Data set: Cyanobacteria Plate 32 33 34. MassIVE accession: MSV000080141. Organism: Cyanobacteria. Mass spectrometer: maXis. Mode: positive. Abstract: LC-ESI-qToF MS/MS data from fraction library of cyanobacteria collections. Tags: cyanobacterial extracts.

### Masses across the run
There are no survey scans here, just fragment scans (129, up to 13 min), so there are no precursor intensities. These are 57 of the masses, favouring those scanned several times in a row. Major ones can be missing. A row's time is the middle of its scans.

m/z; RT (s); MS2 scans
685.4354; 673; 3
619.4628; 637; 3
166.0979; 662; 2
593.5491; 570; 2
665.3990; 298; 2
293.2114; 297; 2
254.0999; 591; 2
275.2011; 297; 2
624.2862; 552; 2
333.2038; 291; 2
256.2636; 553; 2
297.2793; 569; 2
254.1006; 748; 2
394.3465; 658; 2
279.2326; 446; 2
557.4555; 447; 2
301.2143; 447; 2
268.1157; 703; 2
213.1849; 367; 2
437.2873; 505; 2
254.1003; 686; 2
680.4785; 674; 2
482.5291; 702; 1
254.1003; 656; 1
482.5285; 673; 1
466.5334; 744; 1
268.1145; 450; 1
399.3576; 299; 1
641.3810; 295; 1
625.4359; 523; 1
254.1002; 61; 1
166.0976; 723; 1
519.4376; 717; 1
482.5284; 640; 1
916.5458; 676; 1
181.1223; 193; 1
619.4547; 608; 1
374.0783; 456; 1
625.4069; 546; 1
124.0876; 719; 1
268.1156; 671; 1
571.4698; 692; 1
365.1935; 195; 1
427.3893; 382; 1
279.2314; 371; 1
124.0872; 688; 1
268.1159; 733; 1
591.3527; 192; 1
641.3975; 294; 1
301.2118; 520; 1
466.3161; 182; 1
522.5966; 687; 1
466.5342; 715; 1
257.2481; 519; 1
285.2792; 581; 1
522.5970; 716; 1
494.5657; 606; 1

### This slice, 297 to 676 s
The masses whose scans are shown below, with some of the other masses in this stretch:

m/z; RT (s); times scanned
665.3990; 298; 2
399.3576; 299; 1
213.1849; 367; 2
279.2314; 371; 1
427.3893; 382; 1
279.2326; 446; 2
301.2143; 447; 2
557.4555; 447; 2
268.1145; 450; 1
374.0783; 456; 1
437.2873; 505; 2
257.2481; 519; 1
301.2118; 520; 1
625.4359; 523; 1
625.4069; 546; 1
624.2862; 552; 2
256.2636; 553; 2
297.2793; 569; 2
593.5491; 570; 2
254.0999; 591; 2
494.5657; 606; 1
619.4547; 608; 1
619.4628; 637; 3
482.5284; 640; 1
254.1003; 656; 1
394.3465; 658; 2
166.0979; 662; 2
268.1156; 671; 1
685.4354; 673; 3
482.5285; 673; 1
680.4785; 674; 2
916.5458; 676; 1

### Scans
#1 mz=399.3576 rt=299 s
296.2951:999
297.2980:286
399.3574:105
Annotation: [M+H]+ of C23H46N2O3; probably pendecamaine, CCCCCCCCCCCCCCCC(=O)NCCC[N+](C)(C)CC(=O)[O-] or a near isomer. Confidence 0.80. Likely class: Carboxylic acids and derivatives.
Peaks: m/z 296.2951 C19H38NO+; m/z 399.3574 C23H47N2O3+ precursor

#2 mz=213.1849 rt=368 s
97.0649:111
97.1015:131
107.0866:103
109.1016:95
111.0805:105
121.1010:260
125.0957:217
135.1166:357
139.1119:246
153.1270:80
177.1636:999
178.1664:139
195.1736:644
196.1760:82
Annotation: [M+H]+ of C13H24O2; probably delta-Tridecalactone, CCCCCCCCC1CCCC(=O)O1 or a near isomer. Confidence 0.81. Likely class: Lactones.
Peaks: m/z 97.0649 C6H9O+; m/z 97.1015 C7H13+; m/z 109.1016 C8H13+; m/z 111.0805 C7H11O+; m/z 125.0957 C8H13O+ (loss of C5H12O); m/z 135.1166 C10H15+; m/z 139.1119 C9H15O+ (loss of C4H10O); m/z 153.1270 C10H17O+ (loss of C3H8O); m/z 177.1636 C13H21+ (loss of 2 H2O); m/z 195.1736 C13H23O+ (loss of H2O)
Possible structures for C13H24O2 [M+H]+ (probability): delta-Tridecalactone, CCCCCCCCC1CCCC(=O)O1, p=45%; 6-heptyl-5-methyloxan-2-one, CCCCCCCC1OC(=O)CCC1C, p=5%; 8-hexyloxocan-2-one, CCCCCCC1CCCCCC(=O)O1, p=3%; none of these, p=47%

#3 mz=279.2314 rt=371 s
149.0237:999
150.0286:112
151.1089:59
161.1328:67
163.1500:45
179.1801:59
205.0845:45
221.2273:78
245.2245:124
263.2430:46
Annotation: Tentative composition C18H31O2+. This scan alone may not settle the call. Much of the strong signal is not assigned to this ion.

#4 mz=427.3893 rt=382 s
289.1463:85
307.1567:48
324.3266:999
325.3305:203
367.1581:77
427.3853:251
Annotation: C25H51N2O3+; most likely C25H50N2O3 as [M+H]+. No structure assigned. Confidence 0.75.
Peaks: m/z 324.3266 C21H42NO+; m/z 427.3853 C25H51N2O3+ precursor
Possible structures for C25H50N2O3 [M+H]+ (probability): carboxymethyl-dimethyl-[3-(octadecanoylamino)propyl]azanium, CCCCCCCCCCCCCCCCCC(=O)NCCC[N+](C)(C)CC(=O)[O-], p=45%; CC(C)CCCCCCCCCCCCCCC(=O)NCCC[N+](C)(C)CC(=O)[O-], p=4%; none of these, p=51%

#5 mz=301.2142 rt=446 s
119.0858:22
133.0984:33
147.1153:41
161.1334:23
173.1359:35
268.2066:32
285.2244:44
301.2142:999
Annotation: Tentative composition C18H30NaO2+. Confidence 0.72.
Peaks: m/z 119.0858 C9H11+; m/z 161.1334 C12H17+; m/z 301.2142 C18H30NaO2+ precursor

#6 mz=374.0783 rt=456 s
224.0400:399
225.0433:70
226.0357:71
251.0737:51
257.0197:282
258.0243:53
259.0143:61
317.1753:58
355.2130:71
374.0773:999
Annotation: C21H16N3S2+; most likely C21H15N3S2 as [M+H]+. No structure assigned. Confidence 0.78.
Peaks: m/z 224.0400 C13H8N2S+•; m/z 257.0197 C13H9N2S2+; m/z 374.0773 C21H16N3S2+ precursor

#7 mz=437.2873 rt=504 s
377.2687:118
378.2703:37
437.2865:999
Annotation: Tentative composition C23H42NaO6+.
Peaks: m/z 377.2687 C23H37O4+; m/z 437.2865 C23H42NaO6+ precursor

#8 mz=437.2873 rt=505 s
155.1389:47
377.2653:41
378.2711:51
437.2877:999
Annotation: Tentative composition C23H42NaO6+. Another ion of the same compound would help confirm this.

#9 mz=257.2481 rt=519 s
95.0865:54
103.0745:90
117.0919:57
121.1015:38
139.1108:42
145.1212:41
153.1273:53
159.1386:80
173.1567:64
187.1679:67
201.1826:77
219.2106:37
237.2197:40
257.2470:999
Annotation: Tentative composition C16H33O2+.

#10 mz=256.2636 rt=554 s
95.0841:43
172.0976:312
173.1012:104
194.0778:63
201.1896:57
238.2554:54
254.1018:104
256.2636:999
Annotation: Tentative composition C16H34NO+.

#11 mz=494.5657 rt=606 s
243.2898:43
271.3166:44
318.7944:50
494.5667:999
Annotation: Tentative composition C34H72N+.

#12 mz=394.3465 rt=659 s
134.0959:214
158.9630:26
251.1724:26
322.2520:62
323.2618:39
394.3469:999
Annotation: C28H44N+; most likely C28H43N as [M+H]+. No structure assigned. Confidence 0.89. Likely class: Benzene and substituted derivatives.
Peaks: m/z 134.0959 C9H12N+; m/z 322.2520 C23H32N+ (loss of C5H12); m/z 323.2618 C23H33N+•; m/z 394.3469 C28H44N+ precursor

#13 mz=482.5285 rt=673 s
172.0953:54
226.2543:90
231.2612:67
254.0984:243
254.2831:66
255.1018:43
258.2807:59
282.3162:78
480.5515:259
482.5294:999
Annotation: Tentative composition C32H68NO+.

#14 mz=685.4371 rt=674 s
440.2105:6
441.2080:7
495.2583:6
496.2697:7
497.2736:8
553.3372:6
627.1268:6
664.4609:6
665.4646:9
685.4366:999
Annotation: Tentative composition C42H63NaO4P+. Another ion of the same compound would help confirm this.

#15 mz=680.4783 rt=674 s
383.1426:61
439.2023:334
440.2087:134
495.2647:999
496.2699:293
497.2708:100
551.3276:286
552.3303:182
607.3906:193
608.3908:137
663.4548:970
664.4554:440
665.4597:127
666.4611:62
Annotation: [M+NH4]+ of C42H63O4P, probably Tris(2,4-di-tert-butylphenyl)phosphate, CC(C)(C)c1ccc(OP(=O)(Oc2ccc(C(C)(C)C)cc2C(C)(C)C)Oc2ccc(C(C)(C)C)cc2C(C)(C)C)c(C(C)(C)C)c1. Confidence 0.84. Likely class: Organic phosphoric acids and derivatives.
Peaks: m/z 383.1426 C22H24O4P+; m/z 439.2023 C26H32O4P+; m/z 440.2087 C26H33O4P+•; m/z 495.2647 C30H40O4P+; m/z 551.3276 C34H48O4P+; m/z 607.3906 C38H56O4P+ (loss of C4H11N); m/z 663.4548 C42H64O4P+ (loss of NH3)
Possible structures for C42H63O4P [M+NH4]+ (probability): Tris(2,4-di-tert-butylphenyl)phosphate, CC(C)(C)c1ccc(OP(=O)(Oc2ccc(C(C)(C)C)cc2C(C)(C)C)Oc2ccc(C(C)(C)C)cc2C(C)(C)C)c(C(C)(C)C)c1, p=84%; none of these, p=16%

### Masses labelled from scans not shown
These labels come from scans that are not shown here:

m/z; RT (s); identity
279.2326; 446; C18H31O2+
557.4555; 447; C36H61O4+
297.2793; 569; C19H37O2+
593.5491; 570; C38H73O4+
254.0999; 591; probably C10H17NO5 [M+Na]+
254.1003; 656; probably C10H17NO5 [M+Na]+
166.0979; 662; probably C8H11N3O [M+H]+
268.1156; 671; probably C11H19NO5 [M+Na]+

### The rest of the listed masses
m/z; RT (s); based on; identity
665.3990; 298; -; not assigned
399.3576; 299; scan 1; likely pendecamaine or an isomer, C23H46N2O3 [M+H]+, usually a lab contaminant
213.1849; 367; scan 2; likely delta-Tridecalactone or an isomer, C13H24O2 [M+H]+
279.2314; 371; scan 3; tentatively C18H31O2+ (the spectrum may be mixed)
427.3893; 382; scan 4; probably C25H50N2O3 [M+H]+
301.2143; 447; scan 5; tentatively C18H30NaO2+
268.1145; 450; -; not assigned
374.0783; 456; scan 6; probably C21H15N3S2 [M+H]+
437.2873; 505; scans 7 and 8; tentatively C23H42NaO6+
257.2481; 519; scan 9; tentatively C16H33O2+
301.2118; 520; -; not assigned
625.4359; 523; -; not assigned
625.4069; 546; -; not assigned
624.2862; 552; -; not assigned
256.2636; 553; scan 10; tentatively C16H34NO+
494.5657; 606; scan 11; tentatively C34H72N+
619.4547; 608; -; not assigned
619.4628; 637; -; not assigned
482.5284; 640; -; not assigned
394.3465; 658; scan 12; probably C28H43N [M+H]+
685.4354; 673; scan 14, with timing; probably [M+Na]+ of the molecule that gives 680.4785 (likely Tris(2,4-di-tert-butylphenyl)phosphate), usually a lab contaminant
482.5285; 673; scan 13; tentatively C32H68NO+
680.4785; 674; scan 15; likely Tris(2,4-di-tert-butylphenyl)phosphate, C42H63O4P [M+NH4]+, usually a lab contaminant
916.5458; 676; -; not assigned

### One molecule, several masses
- At 674 s, 2 masses probably come from one molecule, likely Tris(2,4-di-tert-butylphenyl)phosphate (C42H63O4P), usually a lab contaminant: 680.4785 [M+NH4]+ and 685.4354 [M+Na]+.